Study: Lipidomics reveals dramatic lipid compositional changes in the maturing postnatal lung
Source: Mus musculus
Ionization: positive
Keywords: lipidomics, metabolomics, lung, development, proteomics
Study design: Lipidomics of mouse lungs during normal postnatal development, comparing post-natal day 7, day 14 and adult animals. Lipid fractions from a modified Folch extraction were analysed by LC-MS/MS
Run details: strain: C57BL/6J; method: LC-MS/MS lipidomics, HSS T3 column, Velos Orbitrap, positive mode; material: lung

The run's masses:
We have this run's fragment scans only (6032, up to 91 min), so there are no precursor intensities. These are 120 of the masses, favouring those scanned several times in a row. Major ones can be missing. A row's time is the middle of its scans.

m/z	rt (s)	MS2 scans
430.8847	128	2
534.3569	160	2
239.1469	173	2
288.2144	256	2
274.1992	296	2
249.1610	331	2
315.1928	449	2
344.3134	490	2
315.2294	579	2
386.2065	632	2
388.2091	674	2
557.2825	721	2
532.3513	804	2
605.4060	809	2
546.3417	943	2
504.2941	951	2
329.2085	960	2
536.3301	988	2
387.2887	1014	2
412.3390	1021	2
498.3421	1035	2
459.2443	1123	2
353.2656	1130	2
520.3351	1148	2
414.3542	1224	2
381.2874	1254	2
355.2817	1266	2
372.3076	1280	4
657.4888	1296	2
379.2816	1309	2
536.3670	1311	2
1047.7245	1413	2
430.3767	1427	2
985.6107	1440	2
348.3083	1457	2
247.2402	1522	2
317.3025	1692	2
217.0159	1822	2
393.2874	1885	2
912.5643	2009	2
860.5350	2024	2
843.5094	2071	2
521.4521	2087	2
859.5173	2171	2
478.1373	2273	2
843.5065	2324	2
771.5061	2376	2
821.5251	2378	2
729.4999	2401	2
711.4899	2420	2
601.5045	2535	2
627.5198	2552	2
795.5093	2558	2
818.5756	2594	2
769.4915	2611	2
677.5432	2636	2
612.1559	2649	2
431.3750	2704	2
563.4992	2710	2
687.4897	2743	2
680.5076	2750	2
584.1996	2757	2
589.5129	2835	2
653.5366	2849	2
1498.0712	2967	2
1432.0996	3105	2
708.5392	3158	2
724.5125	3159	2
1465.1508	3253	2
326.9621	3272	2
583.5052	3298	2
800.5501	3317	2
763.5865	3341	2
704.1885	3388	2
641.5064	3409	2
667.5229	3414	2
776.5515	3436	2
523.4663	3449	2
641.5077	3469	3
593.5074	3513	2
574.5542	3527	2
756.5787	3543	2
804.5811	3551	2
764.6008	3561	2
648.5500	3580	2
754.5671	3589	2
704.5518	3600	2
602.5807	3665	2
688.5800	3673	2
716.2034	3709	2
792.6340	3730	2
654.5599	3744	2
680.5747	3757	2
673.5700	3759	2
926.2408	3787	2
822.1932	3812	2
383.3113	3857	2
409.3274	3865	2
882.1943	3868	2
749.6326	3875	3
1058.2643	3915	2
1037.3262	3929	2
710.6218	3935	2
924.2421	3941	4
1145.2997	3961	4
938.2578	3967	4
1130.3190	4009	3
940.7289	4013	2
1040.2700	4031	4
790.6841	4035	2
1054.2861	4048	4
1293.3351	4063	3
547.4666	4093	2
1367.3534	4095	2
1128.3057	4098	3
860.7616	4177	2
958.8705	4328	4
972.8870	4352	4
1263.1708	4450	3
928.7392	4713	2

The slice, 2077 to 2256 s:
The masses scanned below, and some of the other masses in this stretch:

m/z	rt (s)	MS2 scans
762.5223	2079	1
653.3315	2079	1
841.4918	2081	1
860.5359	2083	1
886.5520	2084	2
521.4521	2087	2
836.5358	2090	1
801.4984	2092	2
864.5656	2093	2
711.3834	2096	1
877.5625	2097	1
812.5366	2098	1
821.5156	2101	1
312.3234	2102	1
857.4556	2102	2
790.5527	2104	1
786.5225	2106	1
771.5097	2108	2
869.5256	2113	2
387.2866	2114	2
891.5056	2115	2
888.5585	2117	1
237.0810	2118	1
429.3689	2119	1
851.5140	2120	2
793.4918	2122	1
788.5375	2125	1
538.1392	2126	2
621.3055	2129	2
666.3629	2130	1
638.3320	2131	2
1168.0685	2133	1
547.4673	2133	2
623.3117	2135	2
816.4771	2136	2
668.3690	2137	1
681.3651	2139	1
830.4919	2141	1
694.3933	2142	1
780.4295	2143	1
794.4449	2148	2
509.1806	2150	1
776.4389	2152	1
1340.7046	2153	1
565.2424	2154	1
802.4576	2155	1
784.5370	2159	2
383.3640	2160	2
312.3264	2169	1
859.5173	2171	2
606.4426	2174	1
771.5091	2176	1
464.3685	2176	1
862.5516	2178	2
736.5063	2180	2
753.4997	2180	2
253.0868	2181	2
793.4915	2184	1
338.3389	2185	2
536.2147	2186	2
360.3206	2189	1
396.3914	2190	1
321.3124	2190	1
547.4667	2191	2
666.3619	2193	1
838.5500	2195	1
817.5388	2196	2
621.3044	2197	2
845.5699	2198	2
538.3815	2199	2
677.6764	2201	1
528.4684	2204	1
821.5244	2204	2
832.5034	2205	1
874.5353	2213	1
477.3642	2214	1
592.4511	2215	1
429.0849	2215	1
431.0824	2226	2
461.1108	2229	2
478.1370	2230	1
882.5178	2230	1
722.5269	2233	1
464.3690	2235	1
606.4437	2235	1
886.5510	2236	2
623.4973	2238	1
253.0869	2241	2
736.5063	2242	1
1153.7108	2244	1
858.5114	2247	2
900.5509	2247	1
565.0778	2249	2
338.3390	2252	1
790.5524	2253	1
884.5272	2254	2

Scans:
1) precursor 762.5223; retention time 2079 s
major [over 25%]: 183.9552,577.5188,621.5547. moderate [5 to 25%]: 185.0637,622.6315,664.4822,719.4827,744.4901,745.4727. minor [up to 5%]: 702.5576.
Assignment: Likely formula C40H76NO10P ([M+H]+, ion C40H77NO10P+). Estimated probability 0.76. Likely class: Glycerophospholipids.
Peak formulas, by exact mass: 185.0637 C5H13O7+; 719.4827 C38H72O10P+ (C2H5N lost); 744.4901 C40H73O10P+•

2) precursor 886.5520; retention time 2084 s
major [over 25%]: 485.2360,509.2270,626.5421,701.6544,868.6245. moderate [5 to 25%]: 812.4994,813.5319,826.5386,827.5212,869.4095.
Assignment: Tentative composition C50H81NO10P+.
Peak formulas, by exact mass: 509.2270 C26H38O8P+

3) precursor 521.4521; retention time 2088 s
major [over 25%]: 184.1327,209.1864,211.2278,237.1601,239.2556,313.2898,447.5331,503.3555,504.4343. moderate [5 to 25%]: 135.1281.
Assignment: The ion is C33H61O4+. A better scan would help confirm this. Some main peaks are unassigned, so the spectrum may be mixed.

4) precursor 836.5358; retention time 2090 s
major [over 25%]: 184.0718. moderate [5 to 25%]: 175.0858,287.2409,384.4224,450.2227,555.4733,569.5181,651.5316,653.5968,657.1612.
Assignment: Likely formula C46H78NO10P ([M+H]+, ion C46H79NO10P+). Estimated probability 0.73. Likely class: Glycerophospholipids.
Peak formulas, by exact mass: 184.0718 C5H15NO4P+; 450.2227 C20H37NO8P+; 555.4733 C37H63O3+; 651.5316 C43H71O4+

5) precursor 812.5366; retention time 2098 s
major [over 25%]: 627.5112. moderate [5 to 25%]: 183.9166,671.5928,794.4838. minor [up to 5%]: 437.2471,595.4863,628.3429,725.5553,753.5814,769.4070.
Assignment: A weak lead: PS 38:4, C44H78NO10P, [M+H]+. A better scan would help confirm this. Estimated probability 0.69.

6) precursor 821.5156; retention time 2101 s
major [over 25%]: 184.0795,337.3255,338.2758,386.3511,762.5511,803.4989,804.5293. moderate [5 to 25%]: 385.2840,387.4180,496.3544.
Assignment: Tentative composition C46H76O10P+. What was isolated is the M+2 isotope of that ion.

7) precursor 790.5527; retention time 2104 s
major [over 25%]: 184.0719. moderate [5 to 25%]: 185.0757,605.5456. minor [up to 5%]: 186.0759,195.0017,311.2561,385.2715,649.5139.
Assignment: Likely formula C42H80NO10P ([M+H]+, ion C42H81NO10P+). Estimated probability 0.92. Likely class: Glycerophospholipids.
Peak formulas, by exact mass: 184.0719 C5H15NO4P+; 385.2715 C25H37O3+; 605.5456 C39H73O4+

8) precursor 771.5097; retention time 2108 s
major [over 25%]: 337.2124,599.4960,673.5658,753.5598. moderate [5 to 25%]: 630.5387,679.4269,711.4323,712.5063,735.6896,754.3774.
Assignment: Tentative composition C42H76O10P+.

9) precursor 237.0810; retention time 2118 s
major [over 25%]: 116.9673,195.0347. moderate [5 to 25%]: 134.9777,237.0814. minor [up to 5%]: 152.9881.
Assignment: Likely inorganic or metal-containing ion. Estimated probability 0.93.

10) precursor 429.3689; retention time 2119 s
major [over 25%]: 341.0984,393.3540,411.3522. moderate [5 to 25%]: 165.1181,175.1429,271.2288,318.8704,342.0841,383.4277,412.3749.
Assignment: Tentative composition C29H49O2+.

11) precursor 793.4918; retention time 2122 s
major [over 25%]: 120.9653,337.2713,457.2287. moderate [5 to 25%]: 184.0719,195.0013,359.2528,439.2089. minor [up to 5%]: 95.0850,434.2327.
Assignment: Likely formula C42H75O10P ([M+Na]+, ion C42H75NaO10P+). Estimated probability 0.74. Likely class: Glycerophospholipids.
Peak formulas, by exact mass: 195.0013 C3H9NaO6P+; 337.2713 C21H37O3+; 359.2528 C21H36NaO3+; 457.2287 C21H39NaO7P+

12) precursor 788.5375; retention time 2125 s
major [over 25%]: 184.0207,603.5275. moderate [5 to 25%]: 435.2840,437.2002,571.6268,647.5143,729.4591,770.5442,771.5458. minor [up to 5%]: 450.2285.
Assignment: [M+H]+ of PS 36:2, C42H78NO10P (rule-based lipid annotation). Only the total of carbons and double bonds is known.
Peak formulas, by exact mass: 435.2840 C22H44O6P+; 647.5143 C40H72O4P+

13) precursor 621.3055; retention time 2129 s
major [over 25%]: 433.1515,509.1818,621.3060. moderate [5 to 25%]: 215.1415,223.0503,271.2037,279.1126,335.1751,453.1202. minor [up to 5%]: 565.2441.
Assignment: Likely formula C33H50O7P2 ([M+H]+, ion C33H51O7P2+). Estimated probability 0.96.
Peak formulas, by exact mass: 215.1415 C15H19O+; 223.0503 C11H12O3P+; 271.2037 C19H27O+; 279.1126 C15H20O3P+; 335.1751 C19H28O3P+; 433.1515 C19H31O7P2+; 453.1202 C21H27O7P2+; 509.1818 C25H35O7P2+; 565.2441 C29H43O7P2+ (C4H8 lost); 621.3060 C33H51O7P2+ (precursor)

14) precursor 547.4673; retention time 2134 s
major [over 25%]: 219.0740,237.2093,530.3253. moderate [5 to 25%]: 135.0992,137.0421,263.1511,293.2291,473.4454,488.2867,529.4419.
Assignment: The ion is C35H63O4+. A better scan would help confirm this. Some main peaks are unassigned, so the spectrum may be mixed.

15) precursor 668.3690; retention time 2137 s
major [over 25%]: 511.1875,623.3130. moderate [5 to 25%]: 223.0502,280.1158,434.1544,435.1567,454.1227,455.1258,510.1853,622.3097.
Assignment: Losses from the precursor: C2H7N to 623.3130. No formula scored well. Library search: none.

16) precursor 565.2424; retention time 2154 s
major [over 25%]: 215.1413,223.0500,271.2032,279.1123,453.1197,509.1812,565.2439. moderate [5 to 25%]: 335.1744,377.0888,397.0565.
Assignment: Tentative composition C29H43O7P2+. Estimated probability 0.58.
Peak formulas, by exact mass: 215.1413 C15H19O+; 223.0500 C11H12O3P+; 271.2032 C19H27O+; 279.1123 C15H20O3P+; 335.1744 C19H28O3P+; 377.0888 C15H23O7P2+; 397.0565 C17H19O7P2+; 453.1197 C21H27O7P2+; 509.1812 C25H35O7P2+ (C4H8 lost); 565.2439 C29H43O7P2+ (precursor)

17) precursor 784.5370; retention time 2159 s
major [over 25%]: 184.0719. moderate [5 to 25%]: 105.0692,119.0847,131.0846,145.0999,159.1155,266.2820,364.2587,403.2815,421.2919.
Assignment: Fragments with one fitting formula: 159.1155 C12H15+, 145.0999 C11H13+, 131.0846 C10H11+, 119.0847 C9H11+, 105.0692 C8H9+. No formula scored well. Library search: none.

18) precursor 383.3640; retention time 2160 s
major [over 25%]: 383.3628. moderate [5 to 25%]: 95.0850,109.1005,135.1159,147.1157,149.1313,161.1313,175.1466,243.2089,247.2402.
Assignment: The ion is C28H47+. Estimated probability 1.00. Likely class: Steroids and steroid derivatives.
Peak formulas, by exact mass: 95.0850 C7H11+; 109.1005 C8H13+; 135.1159 C10H15+; 147.1157 C11H15+; 149.1313 C11H17+; 161.1313 C12H17+; 175.1466 C13H19+; 243.2089 C18H27+; 247.2402 C18H31+; 383.3628 C28H47+ (precursor)

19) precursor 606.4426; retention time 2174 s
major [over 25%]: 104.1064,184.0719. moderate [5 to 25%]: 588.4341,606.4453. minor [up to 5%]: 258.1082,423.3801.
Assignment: Lipid: LPC 24:1 (C32H64NO7P, [M+H]+). Double-bond position and branching are not determined.
Peak formulas, by exact mass: 104.1064 C5H14NO+; 184.0719 C5H15NO4P+; 588.4341 C32H63NO6P+ (H2O lost); 606.4453 C32H65NO7P+ (precursor)

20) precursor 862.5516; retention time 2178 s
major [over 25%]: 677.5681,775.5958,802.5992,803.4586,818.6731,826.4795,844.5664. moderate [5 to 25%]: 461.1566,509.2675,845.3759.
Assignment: Tentative composition C48H81NO10P+. Some main peaks are unassigned, so the spectrum may be mixed.

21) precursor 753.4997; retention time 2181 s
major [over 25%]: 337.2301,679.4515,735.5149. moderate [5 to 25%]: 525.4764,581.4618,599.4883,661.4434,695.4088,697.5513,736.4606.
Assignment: Tentative composition C42H74O9P+. Another ion of the same compound would help confirm this. Some main peaks are unassigned, so the spectrum may be mixed.

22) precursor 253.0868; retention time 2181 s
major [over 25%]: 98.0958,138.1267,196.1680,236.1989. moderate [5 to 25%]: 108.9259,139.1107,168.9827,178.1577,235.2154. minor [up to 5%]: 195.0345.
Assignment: Fragments with one fitting formula: 139.1107 C9H15O+. No formula scored well. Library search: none.

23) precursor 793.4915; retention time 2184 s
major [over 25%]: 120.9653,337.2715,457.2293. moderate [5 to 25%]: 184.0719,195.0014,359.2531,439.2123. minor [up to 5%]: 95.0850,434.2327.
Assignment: Likely formula C42H75O10P ([M+Na]+, ion C42H75NaO10P+). Estimated probability 0.74. Likely class: Glycerophospholipids.
Peak formulas, by exact mass: 195.0014 C3H9NaO6P+; 337.2715 C21H37O3+; 359.2531 C21H36NaO3+; 457.2293 C21H39NaO7P+

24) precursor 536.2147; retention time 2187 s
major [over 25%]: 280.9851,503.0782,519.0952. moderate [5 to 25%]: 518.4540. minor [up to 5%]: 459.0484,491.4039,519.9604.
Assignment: Likely siloxane background ion. A better scan would help confirm this. Estimated probability 0.93.

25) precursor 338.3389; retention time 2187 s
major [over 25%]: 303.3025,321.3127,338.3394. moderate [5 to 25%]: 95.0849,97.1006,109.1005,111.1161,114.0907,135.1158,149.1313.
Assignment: Likely formula C22H43NO ([M+H]+, ion C22H44NO+). Estimated probability 0.97. Likely class: Fatty Acyls.
Peak formulas, by exact mass: 95.0849 C7H11+; 97.1006 C7H13+; 109.1005 C8H13+; 111.1161 C8H15+; 114.0907 C6H12NO+; 135.1158 C10H15+; 149.1313 C11H17+; 303.3025 C22H39+ (H2O + NH3 lost); 321.3127 C22H41O+ (NH3 lost); 338.3394 C22H44NO+ (precursor)

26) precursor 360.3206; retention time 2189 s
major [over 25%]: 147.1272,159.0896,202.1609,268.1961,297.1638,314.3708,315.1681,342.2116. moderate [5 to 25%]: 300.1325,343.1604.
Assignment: Elutes with scan 25, and together they fit one molecule, C22H43NO, as [M+H]+ there and [M+Na]+ here. The ion is then C22H43NNaO+.

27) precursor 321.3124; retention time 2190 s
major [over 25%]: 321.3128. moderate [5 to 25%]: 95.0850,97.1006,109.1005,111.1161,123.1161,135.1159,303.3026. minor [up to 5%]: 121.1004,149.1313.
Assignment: Elutes with scan 25, and together they fit one molecule, C22H43NO, as [M+H]+ there and [M+H-NH3]+ here. That would make the ion C22H41O+.
Peak formulas, by exact mass: 95.0850 C7H11+; 97.1006 C7H13+; 109.1005 C8H13+; 111.1161 C8H15+; 121.1004 C9H13+; 123.1161 C9H15+; 135.1159 C10H15+; 149.1313 C11H17+; 303.3026 C22H39+ (H2O lost); 321.3128 C22H41O+ (precursor)

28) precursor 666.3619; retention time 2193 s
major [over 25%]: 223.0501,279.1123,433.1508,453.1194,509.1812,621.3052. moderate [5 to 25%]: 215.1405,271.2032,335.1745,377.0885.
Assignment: Losses from the precursor: C2H7N to 621.3052. No formula scored well. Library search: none.

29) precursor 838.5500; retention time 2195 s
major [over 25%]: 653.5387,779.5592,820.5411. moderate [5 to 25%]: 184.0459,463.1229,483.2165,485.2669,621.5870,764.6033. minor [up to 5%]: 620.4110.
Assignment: Likely the lipid PS 40:5 (C46H80NO10P, [M+H]+). Estimated probability 0.76.
Peak formulas, by exact mass: 820.5411 C46H79NO9P+ (H2O lost)

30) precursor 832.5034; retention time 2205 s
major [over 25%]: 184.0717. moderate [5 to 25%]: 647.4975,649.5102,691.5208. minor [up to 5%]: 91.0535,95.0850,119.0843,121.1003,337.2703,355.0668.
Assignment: [M+H]+ of PS 40:8, C46H74NO10P. Estimated probability 0.93.
Peak formulas, by exact mass: 95.0850 C7H11+; 119.0843 C9H11+; 121.1003 C9H13+; 184.0717 C5H15NO4P+; 337.2703 C21H37O3+

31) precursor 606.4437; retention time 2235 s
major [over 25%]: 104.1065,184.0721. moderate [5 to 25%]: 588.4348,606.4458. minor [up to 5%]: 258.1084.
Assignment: LPC 24:1, C32H64NO7P, [M+H]+; lysophosphatidylcholine by its class-specific fragments.
Peak formulas, by exact mass: 104.1065 C5H14NO+; 184.0721 C5H15NO4P+; 588.4348 C32H63NO6P+ (H2O lost); 606.4458 C32H65NO7P+ (precursor)

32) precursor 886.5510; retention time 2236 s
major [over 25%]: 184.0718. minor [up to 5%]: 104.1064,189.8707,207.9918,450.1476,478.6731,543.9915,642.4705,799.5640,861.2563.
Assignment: Tentative composition C50H81NO10P+. Estimated probability 0.73.
Peak formulas, by exact mass: 104.1064 C5H14NO+; 184.0718 C5H15NO4P+; 450.1476 C18H29NO10P+; 642.4705 C39H64NO6+

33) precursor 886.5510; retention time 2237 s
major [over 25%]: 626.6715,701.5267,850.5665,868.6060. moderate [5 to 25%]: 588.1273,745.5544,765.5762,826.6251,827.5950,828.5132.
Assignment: Tentative composition C50H81NO10P+. A better scan would help confirm this.

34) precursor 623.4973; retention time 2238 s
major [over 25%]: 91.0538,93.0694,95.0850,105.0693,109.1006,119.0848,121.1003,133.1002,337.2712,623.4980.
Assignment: Likely formula C41H68O5 ([M+H-H2O]+, ion C41H67O4+). Estimated probability 0.93.
Peak formulas, by exact mass: 91.0538 C7H7+; 93.0694 C7H9+; 95.0850 C7H11+; 105.0693 C8H9+; 109.1006 C8H13+; 119.0848 C9H11+; 121.1003 C9H13+; 133.1002 C10H13+; 337.2712 C21H37O3+; 623.4980 C41H67O4+ (precursor)

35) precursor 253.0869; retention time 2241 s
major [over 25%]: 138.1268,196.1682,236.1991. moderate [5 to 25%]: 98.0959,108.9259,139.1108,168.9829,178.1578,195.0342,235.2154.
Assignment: Fragments with one fitting formula: 139.1108 C9H15O+. No formula scored well. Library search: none.

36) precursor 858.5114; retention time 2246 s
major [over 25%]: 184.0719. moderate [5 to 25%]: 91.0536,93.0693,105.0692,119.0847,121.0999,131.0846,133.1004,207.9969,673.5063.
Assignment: Fragments with one fitting formula: 133.1004 C10H13+, 131.0846 C10H11+, 121.0999 C9H13+, 119.0847 C9H11+, 105.0692 C8H9+, 93.0693 C7H9+, 91.0536 C7H7+. No formula scored well. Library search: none.

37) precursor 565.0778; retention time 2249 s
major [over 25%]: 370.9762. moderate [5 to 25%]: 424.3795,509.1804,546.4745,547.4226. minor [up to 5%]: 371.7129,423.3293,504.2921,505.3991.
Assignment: Tentatively dTDP-D-glucose, Cc1cn(C2CC(O)C(COP(=O)(O)OP(=O)(O)OC3OC(CO)C(O)C(O)C3O)O2)c(=O)[nH]c1=O or a related isomer (C16H26N2O16P2, [M+H]+). Estimated probability 0.56.
Ranked candidates for C16H26N2O16P2 [M+H]+: dTDP-D-glucose, Cc1cn(C2CC(O)C(COP(=O)(O)OP(=O)(O)OC3OC(CO)C(O)C(O)C3O)O2)c(=O)[nH]c1=O: 0.34; other: 0.66

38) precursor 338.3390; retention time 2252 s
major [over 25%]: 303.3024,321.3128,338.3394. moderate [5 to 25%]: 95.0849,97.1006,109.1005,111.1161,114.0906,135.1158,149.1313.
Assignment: Likely formula C22H43NO ([M+H]+, ion C22H44NO+). Estimated probability 0.97. Likely class: Fatty Acyls.
Peak formulas, by exact mass: 95.0849 C7H11+; 97.1006 C7H13+; 109.1005 C8H13+; 111.1161 C8H15+; 114.0906 C6H12NO+; 135.1158 C10H15+; 149.1313 C11H17+; 303.3024 C22H39+ (H2O + NH3 lost); 321.3128 C22H41O+ (NH3 lost); 338.3394 C22H44NO+ (precursor)

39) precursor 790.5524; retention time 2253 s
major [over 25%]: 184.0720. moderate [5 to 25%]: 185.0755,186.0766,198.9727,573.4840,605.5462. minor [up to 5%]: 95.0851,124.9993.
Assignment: Likely formula C42H80NO10P ([M+H]+, ion C42H81NO10P+). Estimated probability 0.90. Likely class: Glycerophospholipids.
Peak formulas, by exact mass: 184.0720 C5H15NO4P+; 573.4840 C37H65O4+; 605.5462 C39H73O4+

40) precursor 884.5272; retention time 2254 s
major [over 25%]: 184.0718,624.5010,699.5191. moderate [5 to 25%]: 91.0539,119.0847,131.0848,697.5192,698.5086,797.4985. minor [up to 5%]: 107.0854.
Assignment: Fragments with one fitting formula: 131.0848 C10H11+, 119.0847 C9H11+, 91.0539 C7H7+. No formula scored well. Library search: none.

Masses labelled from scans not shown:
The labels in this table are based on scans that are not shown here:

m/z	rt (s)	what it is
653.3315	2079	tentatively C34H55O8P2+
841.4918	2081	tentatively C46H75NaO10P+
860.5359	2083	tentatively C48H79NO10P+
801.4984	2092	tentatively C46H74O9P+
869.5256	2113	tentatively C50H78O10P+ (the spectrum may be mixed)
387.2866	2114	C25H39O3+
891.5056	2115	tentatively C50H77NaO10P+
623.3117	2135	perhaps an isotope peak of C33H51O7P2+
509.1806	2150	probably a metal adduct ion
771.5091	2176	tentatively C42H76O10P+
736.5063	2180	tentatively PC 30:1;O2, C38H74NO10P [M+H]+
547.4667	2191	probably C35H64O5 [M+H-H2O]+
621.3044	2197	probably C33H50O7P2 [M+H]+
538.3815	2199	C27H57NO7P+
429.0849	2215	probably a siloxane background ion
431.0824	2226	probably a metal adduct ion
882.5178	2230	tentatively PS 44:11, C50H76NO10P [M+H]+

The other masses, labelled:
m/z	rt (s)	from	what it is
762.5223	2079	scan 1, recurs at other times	probably C40H76NO10P [M+H]+ (perhaps background, or a peak's tail)
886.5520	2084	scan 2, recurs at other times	tentatively C50H81NO10P+ (perhaps background, or a peak's tail)
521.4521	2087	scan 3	probably C33H61O4+ (the spectrum may be mixed)
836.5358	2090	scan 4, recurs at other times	probably C46H78NO10P [M+H]+ (perhaps background, or a peak's tail)
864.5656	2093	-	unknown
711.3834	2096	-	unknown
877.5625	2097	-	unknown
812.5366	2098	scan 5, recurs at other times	tentatively PS 38:4, C44H78NO10P [M+H]+ (perhaps background, or a peak's tail)
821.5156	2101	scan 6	perhaps an isotope peak of C46H76O10P+
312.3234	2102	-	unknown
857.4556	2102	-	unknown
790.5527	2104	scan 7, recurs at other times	probably C42H80NO10P [M+H]+ (perhaps background, or a peak's tail)
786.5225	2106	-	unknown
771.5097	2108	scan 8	tentatively C42H76O10P+
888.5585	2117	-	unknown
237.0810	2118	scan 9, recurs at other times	probably an inorganic or metal-containing ion (perhaps background, or a peak's tail)
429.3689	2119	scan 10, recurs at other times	tentatively C29H49O2+ (perhaps background, or a peak's tail)
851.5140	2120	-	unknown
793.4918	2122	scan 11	probably C42H75O10P [M+Na]+
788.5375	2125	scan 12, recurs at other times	PS 36:2, C42H78NO10P [M+H]+ (perhaps background, or a peak's tail)
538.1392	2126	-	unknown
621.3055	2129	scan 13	probably C33H50O7P2 [M+H]+
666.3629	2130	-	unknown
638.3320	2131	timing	probably [M+NH4]+ of the molecule that gives 621.3055 (C33H50O7P2)
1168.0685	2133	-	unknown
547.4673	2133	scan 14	probably C35H63O4+ (the spectrum may be mixed)
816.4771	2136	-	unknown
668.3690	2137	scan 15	unknown
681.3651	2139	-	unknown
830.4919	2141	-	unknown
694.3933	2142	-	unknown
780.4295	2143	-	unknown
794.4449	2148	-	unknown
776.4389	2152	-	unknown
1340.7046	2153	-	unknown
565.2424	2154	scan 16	tentatively C29H43O7P2+
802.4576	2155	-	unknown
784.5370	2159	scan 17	unknown
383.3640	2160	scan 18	C28H47+
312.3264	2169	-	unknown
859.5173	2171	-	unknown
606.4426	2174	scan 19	LPC 24:1, C32H64NO7P [M+H]+
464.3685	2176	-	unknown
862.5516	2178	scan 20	tentatively C48H81NO10P+ (the spectrum may be mixed)
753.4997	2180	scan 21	tentatively C42H74O9P+ (the spectrum may be mixed)
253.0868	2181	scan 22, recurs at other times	unknown (perhaps background, or a peak's tail)
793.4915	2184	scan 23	probably C42H75O10P [M+Na]+
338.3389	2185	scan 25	probably C22H43NO [M+H]+
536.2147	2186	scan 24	probably a siloxane background ion
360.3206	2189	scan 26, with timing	probably [M+Na]+ of the molecule that gives 338.3389 (C22H43NO)
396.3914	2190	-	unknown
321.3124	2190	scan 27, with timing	probably [M+H-NH3]+ of the molecule that gives 338.3389 (C22H43NO)
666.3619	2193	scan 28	unknown
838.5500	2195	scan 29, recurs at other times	likely PS 40:5, C46H80NO10P [M+H]+ (perhaps background, or a peak's tail)
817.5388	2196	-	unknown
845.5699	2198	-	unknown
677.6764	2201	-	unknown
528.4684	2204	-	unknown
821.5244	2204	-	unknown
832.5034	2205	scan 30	PS 40:8, C46H74NO10P [M+H]+
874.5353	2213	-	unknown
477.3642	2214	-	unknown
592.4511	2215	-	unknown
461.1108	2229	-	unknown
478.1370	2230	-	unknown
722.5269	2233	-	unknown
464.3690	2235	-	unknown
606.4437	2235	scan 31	LPC 24:1, C32H64NO7P [M+H]+
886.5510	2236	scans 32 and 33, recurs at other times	tentatively C50H81NO10P+ (perhaps background, or a peak's tail)
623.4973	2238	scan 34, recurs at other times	probably C41H68O5 [M+H-H2O]+ (perhaps background, or a peak's tail)
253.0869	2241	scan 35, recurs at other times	unknown (perhaps background, or a peak's tail)
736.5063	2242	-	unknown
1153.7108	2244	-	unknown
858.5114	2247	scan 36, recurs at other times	unknown (perhaps background, or a peak's tail)
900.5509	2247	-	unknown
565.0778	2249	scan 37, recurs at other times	tentatively dTDP-D-glucose or an isomer, C16H26N2O16P2 [M+H]+ (perhaps background, or a peak's tail)
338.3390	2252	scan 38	probably C22H43NO [M+H]+
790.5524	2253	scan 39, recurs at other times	probably C42H80NO10P [M+H]+ (perhaps background, or a peak's tail)
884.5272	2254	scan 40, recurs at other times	unknown (perhaps background, or a peak's tail)

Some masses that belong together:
- At 2129 s, 2 masses probably come from one molecule, C33H50O7P2: 621.3055 [M+H]+ and 638.3320 [M+NH4]+.
- At 2185 s, 3 masses probably come from one molecule, C22H43NO: 338.3389 [M+H]+, 360.3206 [M+Na]+ and 321.3124 [M+H-NH3]+.